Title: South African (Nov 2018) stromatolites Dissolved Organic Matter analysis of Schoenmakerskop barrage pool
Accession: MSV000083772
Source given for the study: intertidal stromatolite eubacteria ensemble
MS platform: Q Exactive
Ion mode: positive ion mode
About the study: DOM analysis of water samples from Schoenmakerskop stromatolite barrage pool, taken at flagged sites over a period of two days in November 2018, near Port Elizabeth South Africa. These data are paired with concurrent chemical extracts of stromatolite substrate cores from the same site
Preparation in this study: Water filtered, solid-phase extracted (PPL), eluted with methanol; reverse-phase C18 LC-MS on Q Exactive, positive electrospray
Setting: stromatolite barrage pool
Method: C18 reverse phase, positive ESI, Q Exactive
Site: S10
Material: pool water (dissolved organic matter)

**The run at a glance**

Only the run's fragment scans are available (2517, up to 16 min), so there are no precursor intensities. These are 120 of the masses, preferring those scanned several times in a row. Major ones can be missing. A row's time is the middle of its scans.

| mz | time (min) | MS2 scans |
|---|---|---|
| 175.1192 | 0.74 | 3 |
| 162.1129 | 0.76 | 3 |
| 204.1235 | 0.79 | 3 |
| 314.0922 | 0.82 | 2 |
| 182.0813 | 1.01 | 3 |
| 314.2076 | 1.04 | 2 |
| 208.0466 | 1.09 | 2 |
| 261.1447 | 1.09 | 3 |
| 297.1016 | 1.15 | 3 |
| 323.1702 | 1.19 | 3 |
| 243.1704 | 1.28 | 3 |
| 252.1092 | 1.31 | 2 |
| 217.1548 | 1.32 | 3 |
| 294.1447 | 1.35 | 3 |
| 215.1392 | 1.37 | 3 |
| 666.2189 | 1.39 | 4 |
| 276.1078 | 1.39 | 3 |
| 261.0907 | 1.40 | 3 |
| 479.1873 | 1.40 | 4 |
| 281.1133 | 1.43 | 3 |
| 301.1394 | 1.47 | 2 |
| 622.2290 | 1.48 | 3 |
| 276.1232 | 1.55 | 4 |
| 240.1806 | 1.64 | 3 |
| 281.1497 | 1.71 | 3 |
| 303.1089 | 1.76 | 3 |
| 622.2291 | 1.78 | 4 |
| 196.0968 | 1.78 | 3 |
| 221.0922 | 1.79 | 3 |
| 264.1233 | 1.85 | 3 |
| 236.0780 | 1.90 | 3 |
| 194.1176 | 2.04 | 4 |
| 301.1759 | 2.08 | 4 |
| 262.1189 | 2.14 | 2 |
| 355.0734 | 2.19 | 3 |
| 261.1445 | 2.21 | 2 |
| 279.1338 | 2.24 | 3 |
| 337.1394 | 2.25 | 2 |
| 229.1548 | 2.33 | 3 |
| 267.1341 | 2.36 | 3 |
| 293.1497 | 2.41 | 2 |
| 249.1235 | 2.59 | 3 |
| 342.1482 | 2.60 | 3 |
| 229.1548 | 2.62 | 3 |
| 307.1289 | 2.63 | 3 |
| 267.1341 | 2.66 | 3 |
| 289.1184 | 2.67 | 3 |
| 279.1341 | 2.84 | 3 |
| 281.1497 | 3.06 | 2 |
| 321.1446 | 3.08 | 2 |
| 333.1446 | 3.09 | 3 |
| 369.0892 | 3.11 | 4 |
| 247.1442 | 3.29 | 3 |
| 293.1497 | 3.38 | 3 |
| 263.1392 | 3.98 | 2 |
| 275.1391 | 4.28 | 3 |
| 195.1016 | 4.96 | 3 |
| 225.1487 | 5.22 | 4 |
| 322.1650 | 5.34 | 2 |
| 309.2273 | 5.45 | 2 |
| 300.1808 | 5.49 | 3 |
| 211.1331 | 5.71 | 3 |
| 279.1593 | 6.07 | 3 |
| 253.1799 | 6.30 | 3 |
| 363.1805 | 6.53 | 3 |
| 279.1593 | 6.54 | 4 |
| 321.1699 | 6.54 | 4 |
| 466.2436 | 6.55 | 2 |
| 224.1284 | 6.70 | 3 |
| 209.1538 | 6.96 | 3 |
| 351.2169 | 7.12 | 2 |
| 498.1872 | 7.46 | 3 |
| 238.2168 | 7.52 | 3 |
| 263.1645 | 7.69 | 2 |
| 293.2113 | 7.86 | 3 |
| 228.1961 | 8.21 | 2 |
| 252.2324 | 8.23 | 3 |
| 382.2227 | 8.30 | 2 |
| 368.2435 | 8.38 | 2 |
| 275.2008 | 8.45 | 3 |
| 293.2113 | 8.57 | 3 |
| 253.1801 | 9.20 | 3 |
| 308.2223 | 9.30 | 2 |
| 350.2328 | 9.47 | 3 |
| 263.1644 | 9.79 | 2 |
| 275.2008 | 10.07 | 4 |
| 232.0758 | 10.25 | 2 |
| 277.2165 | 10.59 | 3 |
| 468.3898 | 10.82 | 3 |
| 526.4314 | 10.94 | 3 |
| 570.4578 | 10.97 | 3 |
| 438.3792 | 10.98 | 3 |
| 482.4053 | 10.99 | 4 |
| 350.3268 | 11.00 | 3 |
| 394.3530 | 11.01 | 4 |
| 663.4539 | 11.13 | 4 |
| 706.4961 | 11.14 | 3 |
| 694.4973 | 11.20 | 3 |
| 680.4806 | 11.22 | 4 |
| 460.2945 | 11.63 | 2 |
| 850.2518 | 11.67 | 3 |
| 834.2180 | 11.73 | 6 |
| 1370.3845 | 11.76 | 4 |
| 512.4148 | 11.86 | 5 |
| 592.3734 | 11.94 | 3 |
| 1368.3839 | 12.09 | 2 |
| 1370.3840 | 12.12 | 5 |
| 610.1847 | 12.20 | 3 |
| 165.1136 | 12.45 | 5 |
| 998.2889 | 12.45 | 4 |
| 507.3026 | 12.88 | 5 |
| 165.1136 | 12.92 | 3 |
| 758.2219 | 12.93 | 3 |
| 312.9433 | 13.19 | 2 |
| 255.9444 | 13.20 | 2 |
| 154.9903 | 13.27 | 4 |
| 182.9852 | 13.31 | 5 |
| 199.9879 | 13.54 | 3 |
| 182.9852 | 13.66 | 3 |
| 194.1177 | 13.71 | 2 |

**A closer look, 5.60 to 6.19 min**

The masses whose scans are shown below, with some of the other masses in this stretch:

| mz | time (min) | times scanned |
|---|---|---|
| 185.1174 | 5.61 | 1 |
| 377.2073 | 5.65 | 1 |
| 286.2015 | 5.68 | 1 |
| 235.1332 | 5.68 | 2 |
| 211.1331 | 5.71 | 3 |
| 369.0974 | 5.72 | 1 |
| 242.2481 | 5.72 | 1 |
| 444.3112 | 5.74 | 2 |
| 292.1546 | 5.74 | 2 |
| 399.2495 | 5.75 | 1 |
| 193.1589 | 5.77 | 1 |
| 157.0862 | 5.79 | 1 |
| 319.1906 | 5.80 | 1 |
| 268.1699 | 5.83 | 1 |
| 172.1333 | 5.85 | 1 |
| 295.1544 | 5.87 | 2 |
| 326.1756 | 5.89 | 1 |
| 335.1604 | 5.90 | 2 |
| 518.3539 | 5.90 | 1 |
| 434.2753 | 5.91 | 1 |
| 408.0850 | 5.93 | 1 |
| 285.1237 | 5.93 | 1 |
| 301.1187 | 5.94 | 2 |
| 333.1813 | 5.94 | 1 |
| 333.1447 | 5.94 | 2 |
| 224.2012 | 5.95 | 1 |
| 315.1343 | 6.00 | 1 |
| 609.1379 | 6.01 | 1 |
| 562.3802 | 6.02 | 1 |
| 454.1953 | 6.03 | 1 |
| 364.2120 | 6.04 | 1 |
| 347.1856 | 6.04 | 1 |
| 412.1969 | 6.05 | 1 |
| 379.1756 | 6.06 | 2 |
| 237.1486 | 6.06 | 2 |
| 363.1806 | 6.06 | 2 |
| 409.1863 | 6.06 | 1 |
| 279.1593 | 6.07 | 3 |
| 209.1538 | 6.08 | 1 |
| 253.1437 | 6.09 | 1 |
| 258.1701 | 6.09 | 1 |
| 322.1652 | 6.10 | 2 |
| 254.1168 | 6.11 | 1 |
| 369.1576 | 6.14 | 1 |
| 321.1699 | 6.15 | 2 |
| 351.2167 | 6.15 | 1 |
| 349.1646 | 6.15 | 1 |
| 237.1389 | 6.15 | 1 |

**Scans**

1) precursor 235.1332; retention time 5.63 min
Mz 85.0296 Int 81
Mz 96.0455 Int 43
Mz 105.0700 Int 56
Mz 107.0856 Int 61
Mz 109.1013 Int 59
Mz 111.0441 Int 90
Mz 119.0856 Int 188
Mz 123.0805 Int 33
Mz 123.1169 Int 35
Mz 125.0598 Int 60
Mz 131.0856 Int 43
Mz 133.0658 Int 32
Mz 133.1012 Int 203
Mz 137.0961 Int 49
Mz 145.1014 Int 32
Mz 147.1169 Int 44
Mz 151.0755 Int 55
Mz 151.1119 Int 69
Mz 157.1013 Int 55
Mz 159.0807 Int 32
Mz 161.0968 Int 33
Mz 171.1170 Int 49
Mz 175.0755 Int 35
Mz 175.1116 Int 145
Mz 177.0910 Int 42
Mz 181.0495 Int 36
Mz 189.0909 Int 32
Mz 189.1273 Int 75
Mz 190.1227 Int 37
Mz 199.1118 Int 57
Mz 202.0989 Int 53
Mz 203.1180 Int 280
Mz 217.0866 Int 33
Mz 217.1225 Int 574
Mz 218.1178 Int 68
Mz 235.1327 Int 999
Ion C14H19O3+, likely [M+H]+ of C14H18O3; structure open.
Annotated peaks:
- 235.1327 precursor
- 217.1225 C14H17O2+
- 199.1118 C14H15O+
- 189.1273 C13H17O+
- 189.0909 C12H13O2+
- 177.0910 C11H13O2+
- 175.1116 C12H15O+
- 175.0755 C11H11O2+
- 171.1170 C13H15+
- 161.0968 C11H13O+
- 159.0807 C11H11O+
- 157.1013 C12H13+
- 151.1119 C10H15O+
- 151.0755 C9H11O2+
- 147.1169 C11H15+
- 145.1014 C11H13+
- 137.0961 C9H13O+
- 133.1012 C10H13+
- 131.0856 C10H11+
- 125.0598 C7H9O2+
- 123.1169 C9H15+
- 123.0805 C8H11O+
- 119.0856 C9H11+
- 111.0441 C6H7O2+
- 109.1013 C8H13+
- 107.0856 C8H11+
- 105.0700 C8H9+

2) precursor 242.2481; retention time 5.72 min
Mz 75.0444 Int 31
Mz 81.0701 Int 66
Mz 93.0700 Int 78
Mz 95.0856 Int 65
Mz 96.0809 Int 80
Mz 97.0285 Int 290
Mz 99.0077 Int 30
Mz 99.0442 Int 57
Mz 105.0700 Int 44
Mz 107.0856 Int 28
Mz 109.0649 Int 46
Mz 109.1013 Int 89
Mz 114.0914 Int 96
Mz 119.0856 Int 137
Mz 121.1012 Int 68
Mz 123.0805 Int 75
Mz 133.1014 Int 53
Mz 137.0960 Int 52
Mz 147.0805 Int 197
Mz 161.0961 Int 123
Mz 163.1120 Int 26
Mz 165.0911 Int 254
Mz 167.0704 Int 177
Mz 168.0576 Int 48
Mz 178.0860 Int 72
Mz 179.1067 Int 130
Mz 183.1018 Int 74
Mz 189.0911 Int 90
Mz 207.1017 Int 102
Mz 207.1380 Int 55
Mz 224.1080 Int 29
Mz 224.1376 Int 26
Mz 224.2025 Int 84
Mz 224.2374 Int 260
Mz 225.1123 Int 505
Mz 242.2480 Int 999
Ion formula C15H32NO+; adduct and structure open. A better scan would help confirm this. Some main peaks are unassigned, so the spectrum may be mixed.

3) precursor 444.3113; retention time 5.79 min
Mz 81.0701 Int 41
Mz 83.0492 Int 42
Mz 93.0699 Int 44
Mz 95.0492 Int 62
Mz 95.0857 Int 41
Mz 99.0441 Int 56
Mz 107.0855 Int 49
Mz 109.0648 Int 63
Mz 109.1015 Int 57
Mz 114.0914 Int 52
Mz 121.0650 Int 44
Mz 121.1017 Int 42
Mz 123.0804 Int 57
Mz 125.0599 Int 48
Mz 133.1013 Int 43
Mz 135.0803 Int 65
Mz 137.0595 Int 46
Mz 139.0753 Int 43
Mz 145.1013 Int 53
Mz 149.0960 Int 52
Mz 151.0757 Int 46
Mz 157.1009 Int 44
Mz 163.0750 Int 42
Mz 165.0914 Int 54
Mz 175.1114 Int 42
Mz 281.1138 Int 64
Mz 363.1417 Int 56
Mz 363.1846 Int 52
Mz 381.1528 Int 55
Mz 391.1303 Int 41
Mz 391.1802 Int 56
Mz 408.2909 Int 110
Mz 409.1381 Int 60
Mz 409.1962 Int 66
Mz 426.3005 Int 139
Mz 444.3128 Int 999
Ion C27H42NO4+, likely [M+H]+ of C27H41NO4; structure open. Likely class: Steroids and steroid derivatives.
Annotated peaks:
- 444.3128 precursor
- 426.3005 C27H40NO3+
- 408.2909 C27H38NO2+
- 175.1114 C12H15O+
- 165.0914 C10H13O2+
- 163.0750 C10H11O2+
- 157.1009 C12H13+
- 151.0757 C9H11O2+
- 149.0960 C10H13O+
- 145.1013 C11H13+
- 139.0753 C8H11O2+
- 137.0595 C8H9O2+
- 135.0803 C9H11O+
- 133.1013 C10H13+
- 125.0599 C7H9O2+
- 123.0804 C8H11O+
- 121.0650 C8H9O+
- 114.0914 C6H12NO+
- 109.1015 C8H13+
- 109.0648 C7H9O+
- 107.0855 C8H11+
- 99.0441 C5H7O2+
- 95.0857 C7H11+
- 95.0492 C6H7O+
- 93.0699 C7H9+
- 83.0492 C5H7O+
- 81.0701 C6H9+

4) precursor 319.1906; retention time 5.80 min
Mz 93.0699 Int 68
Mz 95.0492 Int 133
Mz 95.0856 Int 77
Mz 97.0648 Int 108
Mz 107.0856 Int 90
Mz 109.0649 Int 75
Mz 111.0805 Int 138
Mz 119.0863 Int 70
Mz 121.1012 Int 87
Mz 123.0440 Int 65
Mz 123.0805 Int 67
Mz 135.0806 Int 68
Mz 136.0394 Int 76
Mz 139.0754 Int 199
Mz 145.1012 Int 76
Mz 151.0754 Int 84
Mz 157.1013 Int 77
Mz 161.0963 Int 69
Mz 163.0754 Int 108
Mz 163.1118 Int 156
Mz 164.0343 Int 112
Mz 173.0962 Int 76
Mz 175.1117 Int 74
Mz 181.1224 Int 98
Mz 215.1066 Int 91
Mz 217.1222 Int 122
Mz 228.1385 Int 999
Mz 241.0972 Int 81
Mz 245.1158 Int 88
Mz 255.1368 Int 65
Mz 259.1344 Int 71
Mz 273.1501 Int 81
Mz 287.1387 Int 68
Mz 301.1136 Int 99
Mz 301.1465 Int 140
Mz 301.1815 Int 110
Best ion formula, uncertain: C19H27O4+. A better scan would help confirm this.

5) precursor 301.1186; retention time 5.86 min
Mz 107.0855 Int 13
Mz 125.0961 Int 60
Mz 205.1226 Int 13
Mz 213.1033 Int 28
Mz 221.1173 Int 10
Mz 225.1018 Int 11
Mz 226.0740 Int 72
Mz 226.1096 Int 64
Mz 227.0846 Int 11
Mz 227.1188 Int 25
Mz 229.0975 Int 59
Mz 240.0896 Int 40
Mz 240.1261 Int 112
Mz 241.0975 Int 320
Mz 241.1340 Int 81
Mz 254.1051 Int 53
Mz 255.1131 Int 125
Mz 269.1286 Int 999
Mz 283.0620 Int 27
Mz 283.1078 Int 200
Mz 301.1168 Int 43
Ion formula C16H17N2O4+; adduct and structure open.

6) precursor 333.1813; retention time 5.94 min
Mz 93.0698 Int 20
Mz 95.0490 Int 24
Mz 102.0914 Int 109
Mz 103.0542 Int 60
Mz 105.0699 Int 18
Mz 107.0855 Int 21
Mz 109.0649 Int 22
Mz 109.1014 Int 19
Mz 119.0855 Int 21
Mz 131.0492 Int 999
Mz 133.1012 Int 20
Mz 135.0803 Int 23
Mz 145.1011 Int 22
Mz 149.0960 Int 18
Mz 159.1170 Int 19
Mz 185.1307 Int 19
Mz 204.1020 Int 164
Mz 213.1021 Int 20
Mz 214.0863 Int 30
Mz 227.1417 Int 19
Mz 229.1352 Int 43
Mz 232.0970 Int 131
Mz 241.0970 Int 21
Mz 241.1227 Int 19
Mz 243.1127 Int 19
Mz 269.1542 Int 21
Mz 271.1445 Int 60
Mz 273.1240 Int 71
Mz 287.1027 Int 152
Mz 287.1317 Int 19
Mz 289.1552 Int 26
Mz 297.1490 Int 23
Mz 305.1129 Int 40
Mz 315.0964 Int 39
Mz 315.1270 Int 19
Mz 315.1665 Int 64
Ion C18H25N2O4+, likely [M+H]+ of C18H24N2O4; structure open.
Annotated peaks:
- 273.1240 C15H17N2O3+
- 271.1445 C16H19N2O2+
- 232.0970 C13H14NO3+
- 204.1020 C12H14NO2+
- 131.0492 C9H7O+
- 103.0542 C8H7+
- 102.0914 C5H12NO+

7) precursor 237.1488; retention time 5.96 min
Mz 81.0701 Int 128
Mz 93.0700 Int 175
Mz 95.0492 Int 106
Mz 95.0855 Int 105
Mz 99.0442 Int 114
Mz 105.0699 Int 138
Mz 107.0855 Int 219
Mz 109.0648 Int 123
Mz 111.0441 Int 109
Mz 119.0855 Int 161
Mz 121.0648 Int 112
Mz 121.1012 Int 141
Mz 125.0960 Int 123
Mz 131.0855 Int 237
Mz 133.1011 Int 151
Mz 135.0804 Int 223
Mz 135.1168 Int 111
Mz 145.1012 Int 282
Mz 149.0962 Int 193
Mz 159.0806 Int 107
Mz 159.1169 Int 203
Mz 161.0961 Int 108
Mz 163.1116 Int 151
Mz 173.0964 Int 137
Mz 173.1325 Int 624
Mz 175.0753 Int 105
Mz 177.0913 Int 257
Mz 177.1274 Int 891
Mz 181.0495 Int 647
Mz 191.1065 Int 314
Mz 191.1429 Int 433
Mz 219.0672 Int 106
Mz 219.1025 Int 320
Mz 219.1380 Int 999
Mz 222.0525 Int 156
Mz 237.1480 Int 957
Ion C14H21O3+, likely [M+H]+ of C14H20O3; structure open.
Annotated peaks:
- 237.1480 precursor
- 219.1380 C14H19O2+
- 191.1429 C13H19O+
- 191.1065 C12H15O2+
- 177.1274 C12H17O+
- 177.0913 C11H13O2+
- 175.0753 C11H11O2+
- 173.1325 C13H17+
- 173.0964 C12H13O+
- 163.1116 C11H15O+
- 161.0961 C11H13O+
- 159.1169 C12H15+
- 159.0806 C11H11O+
- 149.0962 C10H13O+
- 145.1012 C11H13+
- 135.1168 C10H15+
- 135.0804 C9H11O+
- 133.1011 C10H13+
- 131.0855 C10H11+
- 125.0960 C8H13O+
- 121.0648 C8H9O+
- 119.0855 C9H11+
- 111.0441 C6H7O2+
- 109.0648 C7H9O+
- 107.0855 C8H11+
- 105.0699 C8H9+
- 99.0442 C5H7O2+
- 95.0855 C7H11+
- 95.0492 C6H7O+
- 93.0700 C7H9+
- 81.0701 C6H9+

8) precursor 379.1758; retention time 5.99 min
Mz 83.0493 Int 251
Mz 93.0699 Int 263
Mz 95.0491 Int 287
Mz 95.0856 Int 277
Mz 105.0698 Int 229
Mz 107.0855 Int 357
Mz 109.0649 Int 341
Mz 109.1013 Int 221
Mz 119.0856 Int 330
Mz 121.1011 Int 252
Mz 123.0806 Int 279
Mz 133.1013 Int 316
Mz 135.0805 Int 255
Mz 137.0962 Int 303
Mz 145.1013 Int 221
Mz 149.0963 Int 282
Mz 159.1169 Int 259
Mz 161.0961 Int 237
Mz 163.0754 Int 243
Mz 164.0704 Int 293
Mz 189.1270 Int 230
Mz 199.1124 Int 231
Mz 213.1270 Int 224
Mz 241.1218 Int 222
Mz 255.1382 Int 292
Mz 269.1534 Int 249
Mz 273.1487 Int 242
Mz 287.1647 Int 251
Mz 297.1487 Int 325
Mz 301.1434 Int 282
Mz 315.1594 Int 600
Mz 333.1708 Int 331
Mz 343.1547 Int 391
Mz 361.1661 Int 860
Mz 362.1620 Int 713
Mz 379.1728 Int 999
Ion C20H27O7+, likely [M+H]+ of C20H26O7; structure open.
Annotated peaks:
- 379.1728 precursor
- 343.1547 C20H23O5+
- 315.1594 C19H23O4+
- 301.1434 C18H21O4+
- 297.1487 C19H21O3+
- 287.1647 C18H23O3+
- 273.1487 C17H21O3+
- 269.1534 C18H21O2+
- 255.1382 C17H19O2+
- 241.1218 C16H17O2+
- 213.1270 C15H17O+
- 199.1124 C14H15O+
- 189.1270 C13H17O+
- 163.0754 C10H11O2+
- 161.0961 C11H13O+
- 159.1169 C12H15+
- 149.0963 C10H13O+
- 145.1013 C11H13+
- 137.0962 C9H13O+
- 135.0805 C9H11O+
- 133.1013 C10H13+
- 123.0806 C8H11O+
- 119.0856 C9H11+
- 109.1013 C8H13+
- 109.0649 C7H9O+
- 107.0855 C8H11+
- 105.0698 C8H9+
- 95.0856 C7H11+
- 95.0491 C6H7O+
- 93.0699 C7H9+
- 83.0493 C5H7O+

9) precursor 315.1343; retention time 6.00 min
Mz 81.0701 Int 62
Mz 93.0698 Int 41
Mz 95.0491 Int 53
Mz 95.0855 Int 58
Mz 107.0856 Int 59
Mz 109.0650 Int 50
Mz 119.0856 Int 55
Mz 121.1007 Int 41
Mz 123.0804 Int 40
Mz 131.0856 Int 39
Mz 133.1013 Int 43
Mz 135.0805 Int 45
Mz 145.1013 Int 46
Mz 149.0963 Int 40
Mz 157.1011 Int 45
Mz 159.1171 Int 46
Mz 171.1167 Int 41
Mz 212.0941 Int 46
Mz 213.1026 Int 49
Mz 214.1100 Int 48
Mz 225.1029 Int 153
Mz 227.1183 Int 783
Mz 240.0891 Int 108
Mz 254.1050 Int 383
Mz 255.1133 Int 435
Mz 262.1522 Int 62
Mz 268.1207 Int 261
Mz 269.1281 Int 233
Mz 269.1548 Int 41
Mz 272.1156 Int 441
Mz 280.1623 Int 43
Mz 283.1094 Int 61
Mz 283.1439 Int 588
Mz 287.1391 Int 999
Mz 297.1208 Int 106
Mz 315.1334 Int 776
Tentatively DMCM, CCc1c(C(=O)OC)ncc2[nH]c3cc(OC)c(OC)cc3c12 or a related isomer (C17H18N2O4, [M+H]+).
Annotated peaks:
- 315.1334 precursor
- 287.1391 C16H19N2O3+
- 272.1156 C15H16N2O3+•
- 269.1281 C16H17N2O2+
- 268.1207 C16H16N2O2+•
- 255.1133 C15H15N2O2+
- 254.1050 C15H14N2O2+•
- 240.0891 C14H12N2O2+•
- 227.1183 C14H15N2O+
- 225.1029 C14H13N2O+
- 213.1026 C13H13N2O+
- 171.1167 C13H15+
- 159.1171 C12H15+
- 157.1011 C12H13+
- 145.1013 C11H13+
- 135.0805 C9H11O+
- 133.1013 C10H13+
- 119.0856 C9H11+
- 109.0650 C7H9O+
- 107.0856 C8H11+
- 95.0855 C7H11+
- 95.0491 C6H7O+
- 93.0698 C7H9+
- 81.0701 C6H9+
Possible structures for C17H18N2O4 [M+H]+ (probability):
- DMCM, CCc1c(C(=O)OC)ncc2[nH]c3cc(OC)c(OC)cc3c12 31%
- none of these 69%

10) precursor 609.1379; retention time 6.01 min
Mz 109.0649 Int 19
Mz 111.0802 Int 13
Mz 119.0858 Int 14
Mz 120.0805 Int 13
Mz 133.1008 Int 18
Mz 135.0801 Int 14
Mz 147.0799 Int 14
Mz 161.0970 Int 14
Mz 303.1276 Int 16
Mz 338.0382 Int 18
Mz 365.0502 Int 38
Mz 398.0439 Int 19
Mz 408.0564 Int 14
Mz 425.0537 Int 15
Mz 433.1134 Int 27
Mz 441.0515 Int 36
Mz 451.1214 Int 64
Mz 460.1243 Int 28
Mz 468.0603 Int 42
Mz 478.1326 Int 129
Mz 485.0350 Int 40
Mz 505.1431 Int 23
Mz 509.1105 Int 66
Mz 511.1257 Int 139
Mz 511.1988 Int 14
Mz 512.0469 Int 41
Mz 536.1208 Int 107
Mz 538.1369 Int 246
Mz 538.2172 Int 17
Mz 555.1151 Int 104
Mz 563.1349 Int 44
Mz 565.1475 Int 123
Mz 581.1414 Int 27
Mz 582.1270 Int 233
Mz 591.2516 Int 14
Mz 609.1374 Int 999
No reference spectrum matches. No formula scored well. Neutral losses: HCN to 582.1270, CO to 581.1414, CO2 to 565.1475. Fragments with one fitting formula: 135.0801 C9H11O+, 133.1008 C10H13+, 120.0805 C8H10N+, 119.0858 C9H11+, 111.0802 C7H11O+, 109.0649 C7H9O+.

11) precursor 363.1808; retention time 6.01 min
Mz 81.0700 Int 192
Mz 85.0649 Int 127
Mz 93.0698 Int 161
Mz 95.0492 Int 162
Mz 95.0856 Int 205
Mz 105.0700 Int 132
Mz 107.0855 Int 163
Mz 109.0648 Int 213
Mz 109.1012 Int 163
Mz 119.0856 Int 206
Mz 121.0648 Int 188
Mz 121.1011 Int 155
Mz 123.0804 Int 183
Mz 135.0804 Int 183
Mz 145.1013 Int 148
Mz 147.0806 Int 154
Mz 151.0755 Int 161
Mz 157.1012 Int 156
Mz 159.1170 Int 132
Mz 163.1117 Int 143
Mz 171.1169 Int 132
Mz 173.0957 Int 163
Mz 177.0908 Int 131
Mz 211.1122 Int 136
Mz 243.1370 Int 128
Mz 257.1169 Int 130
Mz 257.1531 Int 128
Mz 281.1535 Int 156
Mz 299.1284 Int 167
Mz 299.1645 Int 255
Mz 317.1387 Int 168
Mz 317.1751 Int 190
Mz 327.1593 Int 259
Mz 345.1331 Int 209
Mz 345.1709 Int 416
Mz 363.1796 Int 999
Ion C20H27O6+, likely [M+H]+ of C20H26O6; structure open.
Annotated peaks:
- 363.1796 precursor
- 327.1593 C20H23O4+
- 317.1751 C19H25O4+
- 317.1387 C18H21O5+
- 299.1645 C19H23O3+
- 299.1284 C18H19O4+
- 281.1535 C19H21O2+
- 257.1531 C17H21O2+
- 257.1169 C16H17O3+
- 243.1370 C16H19O2+
- 211.1122 C15H15O+
- 177.0908 C11H13O2+
- 173.0957 C12H13O+
- 171.1169 C13H15+
- 163.1117 C11H15O+
- 159.1170 C12H15+
- 157.1012 C12H13+
- 151.0755 C9H11O2+
- 147.0806 C10H11O+
- 145.1013 C11H13+
- 135.0804 C9H11O+
- 123.0804 C8H11O+
- 121.0648 C8H9O+
- 119.0856 C9H11+
- 109.1012 C8H13+
- 109.0648 C7H9O+
- 107.0855 C8H11+
- 105.0700 C8H9+
- 95.0856 C7H11+
- 95.0492 C6H7O+
- 93.0698 C7H9+
- 85.0649 C5H9O+
- 81.0700 C6H9+
Possible structures for C20H26O6 [M+H]+ (probability):
- Nodosin, C=C1C(=O)C23CC1CC(O)C2C12COC(O)C1C(C)(C)CCC2OC3=O 22%
- none of these 78%

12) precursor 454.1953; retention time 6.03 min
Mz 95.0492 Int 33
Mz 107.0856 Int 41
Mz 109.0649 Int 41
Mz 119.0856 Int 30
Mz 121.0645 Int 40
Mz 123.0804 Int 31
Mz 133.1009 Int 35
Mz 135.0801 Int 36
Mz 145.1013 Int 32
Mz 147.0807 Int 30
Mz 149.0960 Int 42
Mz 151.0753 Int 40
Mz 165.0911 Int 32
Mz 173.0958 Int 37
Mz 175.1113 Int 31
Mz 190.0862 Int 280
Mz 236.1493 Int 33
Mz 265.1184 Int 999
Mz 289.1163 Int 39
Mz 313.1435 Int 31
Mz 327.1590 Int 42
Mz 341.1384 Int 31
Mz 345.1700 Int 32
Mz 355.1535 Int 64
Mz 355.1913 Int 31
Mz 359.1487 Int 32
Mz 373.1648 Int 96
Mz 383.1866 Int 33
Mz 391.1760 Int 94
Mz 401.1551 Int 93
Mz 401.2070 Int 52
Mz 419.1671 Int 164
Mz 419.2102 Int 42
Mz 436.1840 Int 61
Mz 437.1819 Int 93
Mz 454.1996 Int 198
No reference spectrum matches. Ranked ion formulas (unconfirmed): C22H29N3NaO6+ 0.29.

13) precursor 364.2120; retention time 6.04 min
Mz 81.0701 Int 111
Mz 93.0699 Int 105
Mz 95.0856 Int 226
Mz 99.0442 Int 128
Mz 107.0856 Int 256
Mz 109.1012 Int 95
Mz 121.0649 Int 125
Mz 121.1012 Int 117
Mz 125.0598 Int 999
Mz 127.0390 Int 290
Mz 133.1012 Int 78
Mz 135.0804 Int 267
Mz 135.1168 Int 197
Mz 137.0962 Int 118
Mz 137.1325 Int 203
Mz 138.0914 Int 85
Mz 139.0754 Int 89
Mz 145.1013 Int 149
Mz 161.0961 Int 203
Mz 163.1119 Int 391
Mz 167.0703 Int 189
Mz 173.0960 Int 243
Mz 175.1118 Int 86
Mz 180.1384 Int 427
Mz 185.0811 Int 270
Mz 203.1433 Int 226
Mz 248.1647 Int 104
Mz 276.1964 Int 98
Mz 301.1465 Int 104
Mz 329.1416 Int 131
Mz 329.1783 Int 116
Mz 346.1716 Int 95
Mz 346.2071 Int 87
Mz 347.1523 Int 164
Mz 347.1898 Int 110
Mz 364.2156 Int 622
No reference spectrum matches. Ranked ion formulas (unconfirmed): C20H30NO5+ 0.87. If C20H30NO5+: fragments: 276.1964 C17H26NO2+, 248.1647 C15H22NO2+, 203.1433 C14H19O+, 185.0811 C9H13O4+, 180.1384 C11H18NO+, 175.1118 C12H15O+, 173.0960 C12H13O+, 167.0703 C9H11O3+, 163.1119 C11H15O+, 161.0961 C11H13O+, 145.1013 C11H13+, 139.0754 C8H11O2+, 137.1325 C10H17+, 137.0962 C9H13O+, 135.1168 C10H15+, 135.0804 C9H11O+, 133.1012 C10H13+, 127.0390 C6H7O3+, 125.0598 C7H9O2+, 121.0649 C8H9O+, 109.1012 C8H13+, 107.0856 C8H11+, 99.0442 C5H7O2+, 95.0856 C7H11+, 93.0699 C7H9+, 81.0701 C6H9+.

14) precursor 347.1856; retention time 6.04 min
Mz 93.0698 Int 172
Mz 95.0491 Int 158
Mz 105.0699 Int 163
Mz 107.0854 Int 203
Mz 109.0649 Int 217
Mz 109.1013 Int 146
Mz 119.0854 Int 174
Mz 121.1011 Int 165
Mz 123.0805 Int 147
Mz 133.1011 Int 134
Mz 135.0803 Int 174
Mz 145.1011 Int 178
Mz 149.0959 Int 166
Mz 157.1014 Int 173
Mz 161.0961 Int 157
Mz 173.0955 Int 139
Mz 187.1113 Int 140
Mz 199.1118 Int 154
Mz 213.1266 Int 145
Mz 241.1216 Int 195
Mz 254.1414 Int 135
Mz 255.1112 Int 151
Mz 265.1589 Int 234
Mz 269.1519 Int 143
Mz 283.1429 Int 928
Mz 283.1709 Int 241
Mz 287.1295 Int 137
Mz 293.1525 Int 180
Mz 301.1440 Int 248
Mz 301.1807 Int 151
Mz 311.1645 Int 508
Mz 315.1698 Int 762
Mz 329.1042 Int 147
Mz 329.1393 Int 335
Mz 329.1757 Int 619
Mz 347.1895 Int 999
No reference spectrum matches. No formula scored well. Neutral losses: H2O to 329.1757, 2 H2O to 311.1645, C2H6O to 301.1440, 3 H2O to 293.1525. Fragments with one fitting formula: 157.1014 C12H13+, 149.0959 C10H13O+, 145.1011 C11H13+, 135.0803 C9H11O+, 133.1011 C10H13+, 123.0805 C8H11O+, 119.0854 C9H11+, 109.1013 C8H13+, 109.0649 C7H9O+, 107.0854 C8H11+, 105.0699 C8H9+, 95.0491 C6H7O+, 93.0698 C7H9+.

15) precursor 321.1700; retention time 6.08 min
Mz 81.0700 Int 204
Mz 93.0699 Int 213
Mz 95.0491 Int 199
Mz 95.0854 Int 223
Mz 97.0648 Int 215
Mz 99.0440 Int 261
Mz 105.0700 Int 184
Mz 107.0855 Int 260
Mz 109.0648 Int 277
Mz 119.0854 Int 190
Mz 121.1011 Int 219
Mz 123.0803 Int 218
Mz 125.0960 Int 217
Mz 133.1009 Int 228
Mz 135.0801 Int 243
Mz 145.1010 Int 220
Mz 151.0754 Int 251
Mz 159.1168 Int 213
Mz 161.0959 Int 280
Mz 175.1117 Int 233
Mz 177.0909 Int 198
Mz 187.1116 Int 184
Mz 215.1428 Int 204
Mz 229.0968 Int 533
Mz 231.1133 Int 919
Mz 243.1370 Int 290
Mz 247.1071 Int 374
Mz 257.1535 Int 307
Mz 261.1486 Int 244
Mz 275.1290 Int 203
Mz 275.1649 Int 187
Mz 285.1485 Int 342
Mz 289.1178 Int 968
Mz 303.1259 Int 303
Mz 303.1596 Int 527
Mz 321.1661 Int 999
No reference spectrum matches. No formula scored well. Neutral losses: H2O to 303.1596, 2 H2O to 285.1485, C2H4O2 to 261.1486, CH2O2 + H2O to 257.1535. Fragments with one fitting formula: 159.1168 C12H15+, 151.0754 C9H11O2+, 145.1010 C11H13+, 135.0801 C9H11O+, 133.1009 C10H13+, 125.0960 C8H13O+, 123.0803 C8H11O+, 119.0854 C9H11+, 109.0648 C7H9O+, 107.0855 C8H11+, 105.0700 C8H9+, 99.0440 C5H7O2+, 97.0648 C6H9O+, 95.0854 C7H11+, 95.0491 C6H7O+, 93.0699 C7H9+, 81.0700 C6H9+.

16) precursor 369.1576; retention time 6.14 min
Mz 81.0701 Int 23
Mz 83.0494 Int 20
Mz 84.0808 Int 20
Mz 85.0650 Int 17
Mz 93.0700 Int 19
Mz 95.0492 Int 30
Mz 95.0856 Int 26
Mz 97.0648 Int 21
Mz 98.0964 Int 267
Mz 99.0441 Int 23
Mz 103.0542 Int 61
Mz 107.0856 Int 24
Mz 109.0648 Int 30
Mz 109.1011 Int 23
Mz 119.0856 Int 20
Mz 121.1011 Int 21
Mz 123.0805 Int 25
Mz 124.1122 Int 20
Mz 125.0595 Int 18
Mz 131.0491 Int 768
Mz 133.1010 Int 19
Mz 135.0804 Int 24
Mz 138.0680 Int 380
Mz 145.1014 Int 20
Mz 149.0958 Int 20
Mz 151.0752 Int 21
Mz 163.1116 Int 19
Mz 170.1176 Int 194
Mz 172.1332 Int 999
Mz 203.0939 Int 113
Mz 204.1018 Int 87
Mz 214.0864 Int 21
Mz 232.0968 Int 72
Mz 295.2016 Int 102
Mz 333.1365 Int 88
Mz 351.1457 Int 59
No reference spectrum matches. Ranked ion formulas (unconfirmed): C22H22N2NaO2+ 0.18. Fragments with one fitting formula: 172.1332 C9H18NO2+, 170.1176 C9H16NO2+, 103.0542 C8H7+, 98.0964 C6H12N+.

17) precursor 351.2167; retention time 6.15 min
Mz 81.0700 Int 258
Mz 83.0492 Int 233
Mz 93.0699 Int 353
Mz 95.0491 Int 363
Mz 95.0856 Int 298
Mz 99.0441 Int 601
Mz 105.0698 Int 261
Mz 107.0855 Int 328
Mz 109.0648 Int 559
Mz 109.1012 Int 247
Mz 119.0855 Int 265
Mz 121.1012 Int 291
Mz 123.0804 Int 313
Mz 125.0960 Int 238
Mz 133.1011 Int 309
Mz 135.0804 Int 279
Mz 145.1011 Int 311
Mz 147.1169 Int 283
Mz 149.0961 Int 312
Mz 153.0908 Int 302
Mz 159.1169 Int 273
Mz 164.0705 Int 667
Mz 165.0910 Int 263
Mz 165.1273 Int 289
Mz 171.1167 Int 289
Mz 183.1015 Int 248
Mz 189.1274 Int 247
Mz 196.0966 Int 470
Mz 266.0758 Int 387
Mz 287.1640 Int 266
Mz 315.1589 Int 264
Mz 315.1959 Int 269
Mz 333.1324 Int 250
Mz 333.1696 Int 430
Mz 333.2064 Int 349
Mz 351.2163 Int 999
Ion C20H31O5+, likely [M+H]+ of C20H30O5; structure open.
Annotated peaks:
- 351.2163 precursor
- 333.2064 C20H29O4+
- 315.1959 C20H27O3+
- 287.1640 C18H23O3+
- 189.1274 C13H17O+
- 183.1015 C10H15O3+
- 171.1167 C13H15+
- 165.1273 C11H17O+
- 165.0910 C10H13O2+
- 159.1169 C12H15+
- 153.0908 C9H13O2+
- 149.0961 C10H13O+
- 147.1169 C11H15+
- 145.1011 C11H13+
- 135.0804 C9H11O+
- 133.1011 C10H13+
- 125.0960 C8H13O+
- 123.0804 C8H11O+
- 119.0855 C9H11+
- 109.1012 C8H13+
- 109.0648 C7H9O+
- 107.0855 C8H11+
- 105.0698 C8H9+
- 99.0441 C5H7O2+
- 95.0856 C7H11+
- 95.0491 C6H7O+
- 93.0699 C7H9+
- 83.0492 C5H7O+
- 81.0700 C6H9+
Possible structures for C20H30O5 [M+H]+ (probability):
- Chalcolactone, CC1CC(C)C(O)C(C)C(=O)CC(=O)OC(C)C(C)C=CC=CC1=O 7%
- none of these 93%

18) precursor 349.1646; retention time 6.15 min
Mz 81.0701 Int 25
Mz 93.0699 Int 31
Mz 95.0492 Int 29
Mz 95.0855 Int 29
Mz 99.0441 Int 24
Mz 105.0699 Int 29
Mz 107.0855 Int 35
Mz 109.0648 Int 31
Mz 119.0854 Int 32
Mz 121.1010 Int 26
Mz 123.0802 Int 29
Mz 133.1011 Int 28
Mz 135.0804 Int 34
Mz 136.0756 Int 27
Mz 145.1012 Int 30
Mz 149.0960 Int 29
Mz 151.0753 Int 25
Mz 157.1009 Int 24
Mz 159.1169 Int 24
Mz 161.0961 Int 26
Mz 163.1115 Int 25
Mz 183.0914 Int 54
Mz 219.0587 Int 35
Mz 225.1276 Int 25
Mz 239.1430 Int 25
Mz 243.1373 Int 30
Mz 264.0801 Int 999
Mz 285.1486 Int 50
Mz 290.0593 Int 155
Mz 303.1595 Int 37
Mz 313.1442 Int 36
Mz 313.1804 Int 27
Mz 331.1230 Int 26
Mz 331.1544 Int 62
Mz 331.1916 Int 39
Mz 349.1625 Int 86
Ion C19H25O6+, likely [M+H]+ of C19H24O6; structure open.

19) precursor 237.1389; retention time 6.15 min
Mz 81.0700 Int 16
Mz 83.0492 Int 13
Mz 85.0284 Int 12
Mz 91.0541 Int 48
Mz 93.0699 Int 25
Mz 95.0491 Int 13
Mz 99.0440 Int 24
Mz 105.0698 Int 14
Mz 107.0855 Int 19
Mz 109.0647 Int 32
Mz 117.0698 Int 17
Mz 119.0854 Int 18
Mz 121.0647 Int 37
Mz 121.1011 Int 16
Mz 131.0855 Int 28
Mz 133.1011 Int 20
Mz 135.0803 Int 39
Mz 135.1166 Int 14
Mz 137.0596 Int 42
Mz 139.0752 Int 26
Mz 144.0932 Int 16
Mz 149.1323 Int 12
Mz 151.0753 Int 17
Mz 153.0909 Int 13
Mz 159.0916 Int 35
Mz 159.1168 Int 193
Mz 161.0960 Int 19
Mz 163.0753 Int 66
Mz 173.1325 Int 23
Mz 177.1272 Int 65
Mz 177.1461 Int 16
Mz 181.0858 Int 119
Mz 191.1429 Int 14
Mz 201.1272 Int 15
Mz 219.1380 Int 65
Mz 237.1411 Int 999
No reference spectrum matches. No formula scored well. Neutral losses: C6H6 to 159.0916. Fragments with one fitting formula: 173.1325 C13H17+, 159.1168 C12H15+, 159.0916 C10H11N2+, 149.1323 C11H17+, 135.1166 C10H15+, 133.1011 C10H13+, 131.0855 C10H11+, 119.0854 C9H11+, 117.0698 C9H9+, 107.0855 C8H11+, 105.0698 C8H9+, 93.0699 C7H9+, 91.0541 C7H7+, 81.0700 C6H9+. Commonly read as 159.0916 (tryptophan immonium), 91.0541 (benzyl or tropylium), though other structures fit.

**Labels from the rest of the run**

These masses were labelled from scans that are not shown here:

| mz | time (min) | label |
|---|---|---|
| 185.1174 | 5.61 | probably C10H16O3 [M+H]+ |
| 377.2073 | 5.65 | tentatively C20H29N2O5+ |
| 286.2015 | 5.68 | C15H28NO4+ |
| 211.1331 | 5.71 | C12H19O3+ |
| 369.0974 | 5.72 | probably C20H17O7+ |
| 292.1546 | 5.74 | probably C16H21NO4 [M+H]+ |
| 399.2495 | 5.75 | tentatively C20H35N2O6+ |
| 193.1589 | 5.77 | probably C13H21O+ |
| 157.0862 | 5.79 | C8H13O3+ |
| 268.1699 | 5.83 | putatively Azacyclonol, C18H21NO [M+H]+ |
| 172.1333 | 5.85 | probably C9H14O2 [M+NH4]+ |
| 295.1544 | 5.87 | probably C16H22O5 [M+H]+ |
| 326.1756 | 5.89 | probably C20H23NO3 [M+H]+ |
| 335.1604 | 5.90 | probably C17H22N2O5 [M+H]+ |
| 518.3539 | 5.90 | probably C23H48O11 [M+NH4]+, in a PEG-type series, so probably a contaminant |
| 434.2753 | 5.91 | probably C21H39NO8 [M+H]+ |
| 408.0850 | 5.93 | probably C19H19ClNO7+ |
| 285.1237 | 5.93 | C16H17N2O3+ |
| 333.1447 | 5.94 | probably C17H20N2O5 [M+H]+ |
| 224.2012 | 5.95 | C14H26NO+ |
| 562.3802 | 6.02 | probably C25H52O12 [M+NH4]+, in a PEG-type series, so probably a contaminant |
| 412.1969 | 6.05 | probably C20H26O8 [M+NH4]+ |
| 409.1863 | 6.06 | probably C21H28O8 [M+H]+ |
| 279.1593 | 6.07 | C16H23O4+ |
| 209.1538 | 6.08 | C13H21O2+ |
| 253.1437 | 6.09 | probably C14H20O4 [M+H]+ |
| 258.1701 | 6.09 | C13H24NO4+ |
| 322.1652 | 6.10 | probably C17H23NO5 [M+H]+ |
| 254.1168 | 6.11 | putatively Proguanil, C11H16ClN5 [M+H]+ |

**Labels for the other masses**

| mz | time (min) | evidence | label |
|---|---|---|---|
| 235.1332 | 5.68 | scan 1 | probably C14H18O3 [M+H]+ |
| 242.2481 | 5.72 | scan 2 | probably C15H32NO+ (the spectrum may be mixed) |
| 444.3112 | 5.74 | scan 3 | probably C27H41NO4 [M+H]+ |
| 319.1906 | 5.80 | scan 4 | tentatively C19H27O4+ |
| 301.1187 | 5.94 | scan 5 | probably C16H17N2O4+ |
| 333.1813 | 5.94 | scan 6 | probably C18H24N2O4 [M+H]+ |
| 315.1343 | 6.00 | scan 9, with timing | tentatively DMCM or an isomer, C17H18N2O4 [M+H]+, though it may just be [M+H-H2O]+ of the molecule that gives 333.1447 (C17H20N2O5) |
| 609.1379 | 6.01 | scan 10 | unknown |
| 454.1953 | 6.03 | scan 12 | unknown |
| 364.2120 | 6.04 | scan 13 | unknown |
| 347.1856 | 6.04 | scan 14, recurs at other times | unknown (perhaps background, or a peak's tail) |
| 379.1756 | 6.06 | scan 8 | probably C20H26O7 [M+H]+ |
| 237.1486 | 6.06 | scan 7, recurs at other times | probably C14H20O3 [M+H]+ (perhaps background, or a peak's tail) |
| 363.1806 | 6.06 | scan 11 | probably C20H26O6 [M+H]+ |
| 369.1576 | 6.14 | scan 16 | unknown |
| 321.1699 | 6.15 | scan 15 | unknown |
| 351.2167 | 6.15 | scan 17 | probably C20H30O5 [M+H]+ |
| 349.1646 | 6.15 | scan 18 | probably C19H24O6 [M+H]+ |
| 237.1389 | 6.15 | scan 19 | unknown |